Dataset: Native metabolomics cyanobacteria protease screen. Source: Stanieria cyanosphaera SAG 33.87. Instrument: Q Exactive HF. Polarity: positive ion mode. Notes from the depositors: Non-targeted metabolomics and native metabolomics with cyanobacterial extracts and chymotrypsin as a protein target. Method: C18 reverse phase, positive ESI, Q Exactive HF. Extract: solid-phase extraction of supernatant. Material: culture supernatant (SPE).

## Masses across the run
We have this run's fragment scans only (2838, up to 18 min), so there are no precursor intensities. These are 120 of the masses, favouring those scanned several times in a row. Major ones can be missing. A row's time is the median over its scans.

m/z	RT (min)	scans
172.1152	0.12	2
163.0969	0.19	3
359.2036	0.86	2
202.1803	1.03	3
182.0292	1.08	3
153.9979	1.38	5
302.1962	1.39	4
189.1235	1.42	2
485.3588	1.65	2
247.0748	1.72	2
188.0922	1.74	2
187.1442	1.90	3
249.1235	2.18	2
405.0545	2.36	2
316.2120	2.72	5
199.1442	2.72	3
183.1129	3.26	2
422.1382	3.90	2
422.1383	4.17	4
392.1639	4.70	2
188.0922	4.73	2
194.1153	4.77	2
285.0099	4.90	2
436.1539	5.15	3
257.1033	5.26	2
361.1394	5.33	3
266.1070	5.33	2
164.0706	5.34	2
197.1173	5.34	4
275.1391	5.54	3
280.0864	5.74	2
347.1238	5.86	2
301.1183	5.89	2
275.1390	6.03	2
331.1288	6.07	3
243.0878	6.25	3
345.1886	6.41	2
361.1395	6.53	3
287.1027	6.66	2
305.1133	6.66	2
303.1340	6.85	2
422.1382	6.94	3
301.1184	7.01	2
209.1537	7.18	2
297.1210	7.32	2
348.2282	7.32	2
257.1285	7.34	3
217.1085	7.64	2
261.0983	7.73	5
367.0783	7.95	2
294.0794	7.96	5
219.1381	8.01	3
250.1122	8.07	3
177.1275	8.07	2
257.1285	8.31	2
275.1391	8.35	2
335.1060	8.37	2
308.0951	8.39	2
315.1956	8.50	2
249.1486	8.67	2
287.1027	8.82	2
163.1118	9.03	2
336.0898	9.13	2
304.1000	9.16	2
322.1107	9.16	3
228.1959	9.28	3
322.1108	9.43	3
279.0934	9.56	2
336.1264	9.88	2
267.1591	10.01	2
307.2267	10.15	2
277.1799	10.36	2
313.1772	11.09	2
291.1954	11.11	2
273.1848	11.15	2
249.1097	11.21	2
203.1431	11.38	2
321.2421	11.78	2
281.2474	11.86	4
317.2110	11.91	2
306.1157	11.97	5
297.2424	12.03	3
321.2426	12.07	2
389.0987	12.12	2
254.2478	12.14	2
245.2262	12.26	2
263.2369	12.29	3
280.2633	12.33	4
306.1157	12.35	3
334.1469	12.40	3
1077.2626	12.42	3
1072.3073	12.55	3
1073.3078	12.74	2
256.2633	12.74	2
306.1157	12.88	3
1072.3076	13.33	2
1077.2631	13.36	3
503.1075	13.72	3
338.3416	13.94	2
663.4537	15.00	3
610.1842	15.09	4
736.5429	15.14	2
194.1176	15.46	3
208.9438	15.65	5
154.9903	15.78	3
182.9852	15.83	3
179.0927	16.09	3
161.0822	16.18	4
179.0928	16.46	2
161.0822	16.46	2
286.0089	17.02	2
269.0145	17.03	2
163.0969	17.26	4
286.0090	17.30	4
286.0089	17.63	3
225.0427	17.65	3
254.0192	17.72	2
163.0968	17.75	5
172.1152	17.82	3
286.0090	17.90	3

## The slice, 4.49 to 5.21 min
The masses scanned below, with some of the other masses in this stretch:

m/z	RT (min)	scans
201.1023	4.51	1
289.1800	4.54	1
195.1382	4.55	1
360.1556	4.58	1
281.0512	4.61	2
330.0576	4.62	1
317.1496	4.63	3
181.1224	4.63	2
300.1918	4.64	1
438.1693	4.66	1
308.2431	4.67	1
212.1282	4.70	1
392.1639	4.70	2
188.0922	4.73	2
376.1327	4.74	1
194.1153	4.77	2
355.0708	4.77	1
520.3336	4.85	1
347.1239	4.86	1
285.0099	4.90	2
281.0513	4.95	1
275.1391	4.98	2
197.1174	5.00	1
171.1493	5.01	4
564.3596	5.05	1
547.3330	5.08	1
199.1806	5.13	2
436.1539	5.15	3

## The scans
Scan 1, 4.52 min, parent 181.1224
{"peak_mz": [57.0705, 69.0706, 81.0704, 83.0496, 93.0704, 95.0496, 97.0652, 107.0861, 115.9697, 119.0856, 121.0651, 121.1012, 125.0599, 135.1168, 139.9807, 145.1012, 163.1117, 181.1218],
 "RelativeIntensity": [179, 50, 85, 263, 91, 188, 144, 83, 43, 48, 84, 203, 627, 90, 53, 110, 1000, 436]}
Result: C11H17O2+; most likely C11H16O2 as [M+H]+. No structure assigned.
Ranked candidates for C11H16O2 [M+H]+:
  3-methyl-1-(7-oxabicyclo[2.2.1]heptan-2-yl)but-2-en-1-one, CC(C)=CC(=O)C1CC2CCC1O2: 9%
  2,2-dimethyl-5,6,7,8-tetrahydro-3H-chromen-4-one, CC1(C)CC(=O)C2=C(CCCC2)O1: 6%
  CC(C)=CC(=O)CC1CCCC1=O (in silico): 3%
  none of these: 82%
Peak assignments:
  181.1218 = C11H17O2+ precursor
  163.1117 = C11H15O+
  145.1012 = C11H13+
  135.1168 = C10H15+
  125.0599 = C7H9O2+
  121.1012 = C9H13+
  121.0651 = C8H9O+
  119.0856 = C9H11+
  107.0861 = C8H11+
  97.0652 = C6H9O+
  95.0496 = C6H7O+
  93.0704 = C7H9+
  83.0496 = C5H7O+
  81.0704 = C6H9+
  69.0706 = C5H9+
  57.0705 = C4H9+

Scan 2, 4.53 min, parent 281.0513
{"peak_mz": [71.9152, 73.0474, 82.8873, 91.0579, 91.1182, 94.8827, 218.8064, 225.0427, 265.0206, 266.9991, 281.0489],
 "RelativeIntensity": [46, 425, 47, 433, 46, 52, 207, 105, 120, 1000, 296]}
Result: Reads as siloxane background ion.

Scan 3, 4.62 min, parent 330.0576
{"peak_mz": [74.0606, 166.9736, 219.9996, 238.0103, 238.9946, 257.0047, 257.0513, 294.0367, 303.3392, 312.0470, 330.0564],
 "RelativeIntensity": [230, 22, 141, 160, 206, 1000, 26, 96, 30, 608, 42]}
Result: Neutral losses: H2O to 312.0470, C3H9NO2 to 238.9946. Low-mass fragments fit 74.0606 C3H8NO+. Candidate ion formulas, none certain: C11H12N3O9+, score 0.30.

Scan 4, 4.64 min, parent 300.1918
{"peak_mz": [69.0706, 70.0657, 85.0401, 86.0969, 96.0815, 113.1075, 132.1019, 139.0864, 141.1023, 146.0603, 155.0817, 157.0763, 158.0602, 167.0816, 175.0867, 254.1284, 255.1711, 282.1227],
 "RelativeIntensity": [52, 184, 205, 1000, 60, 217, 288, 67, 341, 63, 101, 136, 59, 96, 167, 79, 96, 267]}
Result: C14H26N3O4+; most likely C14H25N3O4 as [M+H]+. No structure assigned. Likely class: Carboxylic acids and derivatives.
Ranked candidates for C14H25N3O4 [M+H]+:
  Pro-Ala-Ile, CCC(C)C(NC(=O)C(C)NC(=O)C1CCCN1)C(=O)O: 26%
  none of these: 74%
Peak assignments:
  255.1711 = C13H23N2O3+
  167.0816 = C8H11N2O2+
  158.0602 = C10H8NO+
  157.0763 = C10H9N2+
  155.0817 = C7H11N2O2+
  146.0603 = C9H8NO+
  141.1023 = C7H13N2O+
  139.0864 = C7H11N2O+
  132.1019 = C6H14NO2+
  113.1075 = C6H13N2+
  96.0815 = C6H10N+
  86.0969 = C5H12N+
  85.0401 = C3H5N2O+
  70.0657 = C4H8N+
  69.0706 = C5H9+

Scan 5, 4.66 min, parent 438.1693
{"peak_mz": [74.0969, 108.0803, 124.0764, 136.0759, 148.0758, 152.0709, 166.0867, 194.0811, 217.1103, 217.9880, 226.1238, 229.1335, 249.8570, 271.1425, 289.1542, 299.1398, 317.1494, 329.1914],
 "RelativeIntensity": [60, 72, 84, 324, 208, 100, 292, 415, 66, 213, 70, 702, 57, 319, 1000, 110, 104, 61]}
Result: Low-mass fragments fit 152.0709 C8H10NO2+, 136.0759 C8H10NO+, 124.0764 C7H10NO+, 74.0969 C4H12N+. Possible markers: 136.0759 (tyrosine immonium).

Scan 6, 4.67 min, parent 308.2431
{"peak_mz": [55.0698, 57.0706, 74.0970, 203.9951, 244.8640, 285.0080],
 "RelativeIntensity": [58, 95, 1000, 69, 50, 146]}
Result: Candidate ion formulas, none certain: C15H34NO5+, score 0.55. Assuming C15H34NO5+: assigned ions: 74.0970 C4H12N+, 57.0706 C4H9+.

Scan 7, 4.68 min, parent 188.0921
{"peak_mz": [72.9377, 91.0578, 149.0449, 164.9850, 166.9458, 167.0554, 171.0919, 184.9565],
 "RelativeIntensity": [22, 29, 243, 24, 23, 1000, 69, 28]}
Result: Reads as siloxane background ion.

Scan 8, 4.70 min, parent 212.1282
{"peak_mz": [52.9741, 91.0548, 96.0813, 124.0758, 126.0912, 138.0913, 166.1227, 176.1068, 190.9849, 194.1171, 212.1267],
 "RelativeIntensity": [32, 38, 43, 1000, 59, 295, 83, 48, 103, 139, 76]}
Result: The ion is C11H18NO3+.
Peak assignments:
  212.1267 = C11H18NO3+ precursor
  194.1171 = C11H16NO2+
  176.1068 = C11H14NO+
  166.1227 = C10H16NO+
  138.0913 = C8H12NO+
  126.0912 = C7H12NO+
  124.0758 = C7H10NO+
  96.0813 = C6H10N+

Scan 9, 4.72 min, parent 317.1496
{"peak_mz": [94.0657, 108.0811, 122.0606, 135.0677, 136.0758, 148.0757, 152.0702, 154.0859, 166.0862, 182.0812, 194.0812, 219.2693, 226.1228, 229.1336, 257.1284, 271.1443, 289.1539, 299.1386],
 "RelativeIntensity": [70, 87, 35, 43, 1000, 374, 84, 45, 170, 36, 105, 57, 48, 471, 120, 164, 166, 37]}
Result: The ion is C17H21N2O4+.
Peak assignments:
  271.1443 = C16H19N2O2+
  257.1284 = C15H17N2O2+
  229.1336 = C14H17N2O+
  226.1228 = C15H16NO+
  194.0812 = C10H12NO3+
  166.0862 = C9H12NO2+
  154.0859 = C8H12NO2+
  152.0702 = C8H10NO2+
  148.0757 = C9H10NO+
  136.0758 = C8H10NO+
  108.0811 = C7H10N+
  94.0657 = C6H8N+

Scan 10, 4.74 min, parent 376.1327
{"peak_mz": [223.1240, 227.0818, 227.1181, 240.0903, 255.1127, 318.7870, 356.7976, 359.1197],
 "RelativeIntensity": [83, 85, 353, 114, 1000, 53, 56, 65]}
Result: C18H22N3O4S+; most likely C18H21N3O4S as [M+H]+. No structure assigned.
Peak assignments:
  255.1127 = C15H15N2O2+
  240.0903 = C14H12N2O2+•
  227.1181 = C14H15N2O+
  227.0818 = C13H11N2O2+
  223.1240 = C15H15N2+

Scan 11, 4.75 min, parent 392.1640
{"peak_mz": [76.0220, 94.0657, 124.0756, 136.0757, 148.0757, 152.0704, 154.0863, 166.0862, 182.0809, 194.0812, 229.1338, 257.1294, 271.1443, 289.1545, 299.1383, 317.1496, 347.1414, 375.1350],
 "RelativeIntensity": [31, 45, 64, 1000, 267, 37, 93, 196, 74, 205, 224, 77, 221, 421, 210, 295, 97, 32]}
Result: Candidate ion formulas, none certain: C19H26N3O4S+, score 0.89. Top candidate: [M+H]+ of C19H25N3O4S. Assuming C19H26N3O4S+: fragments: 317.1496 C17H21N2O4+, 289.1545 C16H21N2O3+, 271.1443 C16H19N2O2+, 257.1294 C15H17N2O2+, 229.1338 C14H17N2O+, 194.0812 C10H12NO3+, 182.0809 C9H12NO3+, 166.0862 C9H12NO2+, 154.0863 C8H12NO2+, 148.0757 C9H10NO+, 136.0757 C8H10NO+, 124.0756 C7H10NO+, 94.0657 C6H8N+.

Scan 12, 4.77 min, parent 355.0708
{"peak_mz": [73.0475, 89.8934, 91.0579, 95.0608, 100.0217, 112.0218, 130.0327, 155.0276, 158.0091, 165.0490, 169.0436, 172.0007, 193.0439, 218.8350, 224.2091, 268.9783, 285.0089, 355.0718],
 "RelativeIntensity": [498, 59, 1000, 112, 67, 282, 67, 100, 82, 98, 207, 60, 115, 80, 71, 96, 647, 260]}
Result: Reads as siloxane background ion.

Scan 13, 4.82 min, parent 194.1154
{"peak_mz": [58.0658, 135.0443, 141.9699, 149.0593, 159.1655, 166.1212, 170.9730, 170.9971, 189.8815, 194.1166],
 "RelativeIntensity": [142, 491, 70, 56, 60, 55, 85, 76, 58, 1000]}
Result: Neutral losses: CO to 166.1212. Low-mass fragments fit 58.0658 C3H8N+.

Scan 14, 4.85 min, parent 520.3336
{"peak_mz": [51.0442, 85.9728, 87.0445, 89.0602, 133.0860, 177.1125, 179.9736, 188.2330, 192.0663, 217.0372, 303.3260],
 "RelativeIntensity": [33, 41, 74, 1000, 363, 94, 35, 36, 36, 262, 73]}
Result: [M+NH4]+ of C22H46O12: undecaethylene glycol, OCCOCCOCCOCCOCCOCCOCCOCCOCCOCCOCCO. Likely class: Organooxygen compounds.
Ranked candidates for C22H46O12 [M+NH4]+:
  undecaethylene glycol, OCCOCCOCCOCCOCCOCCOCCOCCOCCOCCOCCO: 92%
  none of these: 8%
Peak assignments:
  177.1125 = C8H17O4+ from *CCOCCOCCOCCO
  133.0860 = C6H13O3+ from *CCOCCOCCO
  89.0602 = C4H9O2+ from *CCOCCO
  87.0445 = C4H7O2+

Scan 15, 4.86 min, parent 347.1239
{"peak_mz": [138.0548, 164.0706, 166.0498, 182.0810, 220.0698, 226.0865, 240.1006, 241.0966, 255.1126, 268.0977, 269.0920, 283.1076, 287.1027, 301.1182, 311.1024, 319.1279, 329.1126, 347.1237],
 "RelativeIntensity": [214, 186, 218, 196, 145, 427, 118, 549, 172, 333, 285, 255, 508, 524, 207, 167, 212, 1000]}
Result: C17H19N2O6+; most likely C17H18N2O6 as [M+H]+. No structure assigned.
Peak assignments:
  347.1237 = C17H19N2O6+ precursor
  301.1182 = C16H17N2O4+
  287.1027 = C15H15N2O4+
  283.1076 = C16H15N2O3+
  269.0920 = C15H13N2O3+
  268.0977 = C16H14NO3+
  255.1126 = C15H15N2O2+
  240.1006 = C12H16O5+•
  226.0865 = C14H12NO2+
  182.0810 = C9H12NO3+
  166.0498 = C8H8NO3+
  164.0706 = C9H10NO2+
  138.0548 = C7H8NO2+

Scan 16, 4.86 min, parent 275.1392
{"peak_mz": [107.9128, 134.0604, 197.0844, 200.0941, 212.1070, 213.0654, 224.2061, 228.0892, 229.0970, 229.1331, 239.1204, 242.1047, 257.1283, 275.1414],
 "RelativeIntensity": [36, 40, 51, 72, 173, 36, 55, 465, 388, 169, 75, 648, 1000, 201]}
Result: C15H19N2O3+; most likely C15H18N2O3 as [M+H]+. No structure assigned.
Peak assignments:
  275.1414 = C15H19N2O3+ precursor
  257.1283 = C15H17N2O2+
  242.1047 = C14H14N2O2+•
  229.0970 = C13H13N2O2+
  228.0892 = C13H12N2O2+•
  212.1070 = C14H14NO+

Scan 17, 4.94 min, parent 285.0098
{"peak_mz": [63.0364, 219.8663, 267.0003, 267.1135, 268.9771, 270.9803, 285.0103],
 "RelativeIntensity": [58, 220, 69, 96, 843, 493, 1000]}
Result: Reads as inorganic or metal-containing ion.

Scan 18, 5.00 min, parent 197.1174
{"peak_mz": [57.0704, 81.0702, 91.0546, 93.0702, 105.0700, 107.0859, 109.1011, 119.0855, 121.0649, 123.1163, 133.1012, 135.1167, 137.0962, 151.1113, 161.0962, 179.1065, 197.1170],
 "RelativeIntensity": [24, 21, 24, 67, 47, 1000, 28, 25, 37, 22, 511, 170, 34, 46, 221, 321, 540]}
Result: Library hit: Loliolide; C11H16O3; [M+H]+; CC1(C)CC(O)CC2(C)OC(=O)C=C12. Belongs to Benzofurans.
Peak assignments:
  197.1170 = C11H17O3+ precursor
  179.1065 = C11H15O2+
  161.0962 = C11H13O+
  151.1113 = C10H15O+
  137.0962 = C9H13O+
  135.1167 = C10H15+
  133.1012 = C10H13+
  123.1163 = C9H15+
  121.0649 = C8H9O+
  119.0855 = C9H11+
  109.1011 = C8H13+
  107.0859 = C8H11+
  105.0700 = C8H9+
  93.0702 = C7H9+
  91.0546 = C7H7+
  81.0702 = C6H9+

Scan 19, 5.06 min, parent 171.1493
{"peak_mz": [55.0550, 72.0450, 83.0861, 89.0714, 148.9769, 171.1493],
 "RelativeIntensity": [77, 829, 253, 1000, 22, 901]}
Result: C9H19N2O+; most likely C9H18N2O as [M+H]+. No structure assigned.
Ranked candidates for C9H18N2O [M+H]+:
  3-Cyclohexyl-1,1-dimethylurea, CN(C)C(=O)NC1CCCCC1: 28%
  none of these: 72%
Peak assignments:
  171.1493 = C9H19N2O+ precursor
  89.0714 = C3H9N2O+
  83.0861 = C6H11+
  72.0450 = C3H6NO+
  55.0550 = C4H7+

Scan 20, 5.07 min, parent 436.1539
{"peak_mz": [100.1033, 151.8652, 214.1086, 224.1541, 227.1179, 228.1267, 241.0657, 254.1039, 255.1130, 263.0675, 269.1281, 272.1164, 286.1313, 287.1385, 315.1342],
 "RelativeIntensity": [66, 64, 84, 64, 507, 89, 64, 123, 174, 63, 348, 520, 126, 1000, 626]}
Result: Tentative composition C20H26N3O6S+.

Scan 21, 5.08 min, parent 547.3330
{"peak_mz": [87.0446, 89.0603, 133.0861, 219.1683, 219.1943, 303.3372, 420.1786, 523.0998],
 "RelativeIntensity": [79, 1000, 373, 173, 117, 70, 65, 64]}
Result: [M+H]+ of C24H50O13, probably dodecaethylene glycol, OCCOCCOCCOCCOCCOCCOCCOCCOCCOCCOCCOCCO. Likely class: Organooxygen compounds.
Ranked candidates for C24H50O13 [M+H]+:
  dodecaethylene glycol, OCCOCCOCCOCCOCCOCCOCCOCCOCCOCCOCCOCCO: 81%
  none of these: 19%
Peak assignments:
  133.0861 = C6H13O3+ from *CCOCCOCCO
  89.0603 = C4H9O2+ from *CCOCCO
  87.0446 = C4H7O2+

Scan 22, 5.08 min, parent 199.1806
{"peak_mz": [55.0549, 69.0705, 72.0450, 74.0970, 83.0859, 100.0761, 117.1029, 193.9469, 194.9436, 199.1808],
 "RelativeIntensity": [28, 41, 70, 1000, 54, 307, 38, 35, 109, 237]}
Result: C11H23N2O+; most likely C11H22N2O as [M+H]+. No structure assigned. Likely class: Organic carbonic acids and derivatives.
Ranked candidates for C11H22N2O [M+H]+:
  3-cyclohexyl-1,1-diethylurea, CCN(CC)C(=O)NC1CCCCC1: 20%
  none of these: 80%
Peak assignments:
  199.1808 = C11H23N2O+ precursor
  100.0761 = C5H10NO+
  83.0859 = C6H11+
  74.0970 = C4H12N+
  72.0450 = C3H6NO+
  69.0705 = C5H9+

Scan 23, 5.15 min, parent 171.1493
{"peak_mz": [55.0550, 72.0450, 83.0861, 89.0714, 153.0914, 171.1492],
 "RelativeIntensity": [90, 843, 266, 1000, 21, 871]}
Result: C9H19N2O+; most likely C9H18N2O as [M+H]+. No structure assigned.
Ranked candidates for C9H18N2O [M+H]+:
  3-Cyclohexyl-1,1-dimethylurea, CN(C)C(=O)NC1CCCCC1: 28%
  none of these: 72%
Peak assignments:
  171.1492 = C9H19N2O+ precursor
  89.0714 = C3H9N2O+
  83.0861 = C6H11+
  72.0450 = C3H6NO+
  55.0550 = C4H7+

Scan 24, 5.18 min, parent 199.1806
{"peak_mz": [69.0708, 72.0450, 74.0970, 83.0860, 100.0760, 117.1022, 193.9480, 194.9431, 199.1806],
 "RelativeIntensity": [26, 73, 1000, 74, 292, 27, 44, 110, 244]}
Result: C11H23N2O+; most likely C11H22N2O as [M+H]+. No structure assigned. Likely class: Organic carbonic acids and derivatives.
Ranked candidates for C11H22N2O [M+H]+:
  3-cyclohexyl-1,1-diethylurea, CCN(CC)C(=O)NC1CCCCC1: 20%
  none of these: 80%
Peak assignments:
  199.1806 = C11H23N2O+ precursor
  100.0760 = C5H10NO+
  83.0860 = C6H11+
  74.0970 = C4H12N+
  72.0450 = C3H6NO+

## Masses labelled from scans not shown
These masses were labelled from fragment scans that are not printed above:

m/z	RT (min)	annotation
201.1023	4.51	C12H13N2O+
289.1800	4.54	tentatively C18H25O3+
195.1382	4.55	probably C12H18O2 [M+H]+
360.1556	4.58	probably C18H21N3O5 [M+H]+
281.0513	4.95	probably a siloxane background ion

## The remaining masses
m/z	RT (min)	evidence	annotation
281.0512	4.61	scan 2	probably a siloxane background ion
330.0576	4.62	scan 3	no label
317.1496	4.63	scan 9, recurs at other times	C17H21N2O4+ (perhaps background, or a peak's tail)
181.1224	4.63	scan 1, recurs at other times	probably C11H16O2 [M+H]+ (perhaps background, or a peak's tail)
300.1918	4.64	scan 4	probably C14H25N3O4 [M+H]+
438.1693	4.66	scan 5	no label
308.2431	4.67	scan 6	no label
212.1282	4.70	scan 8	C11H18NO3+
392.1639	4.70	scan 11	no label
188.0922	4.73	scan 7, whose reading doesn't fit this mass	no label
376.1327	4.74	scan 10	probably C18H21N3O4S [M+H]+
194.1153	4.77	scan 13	no label
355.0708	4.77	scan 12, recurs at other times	probably a siloxane background ion (perhaps background, or a peak's tail)
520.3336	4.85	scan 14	undecaethylene glycol, C22H46O12 [M+NH4]+, usually a lab contaminant
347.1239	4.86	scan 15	probably C17H18N2O6 [M+H]+
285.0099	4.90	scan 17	probably an inorganic or metal-containing ion
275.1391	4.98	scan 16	probably C15H18N2O3 [M+H]+
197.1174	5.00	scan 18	putatively Loliolide, C11H16O3 [M+H]+
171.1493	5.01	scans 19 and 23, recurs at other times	probably C9H18N2O [M+H]+ (perhaps background, or a peak's tail)
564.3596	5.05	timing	probably [M+NH4]+ of the molecule that gives 547.3330 (likely dodecaethylene glycol), usually a lab contaminant
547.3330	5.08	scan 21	likely dodecaethylene glycol, C24H50O13 [M+H]+, usually a lab contaminant
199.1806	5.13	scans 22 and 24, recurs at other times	probably C11H22N2O [M+H]+ (perhaps background, or a peak's tail)
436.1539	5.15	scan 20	tentatively C20H26N3O6S+

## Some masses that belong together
- At 5.08 min, 2 masses probably come from one molecule, likely dodecaethylene glycol (C24H50O13), usually a lab contaminant: 547.3330 [M+H]+ and 564.3596 [M+NH4]+.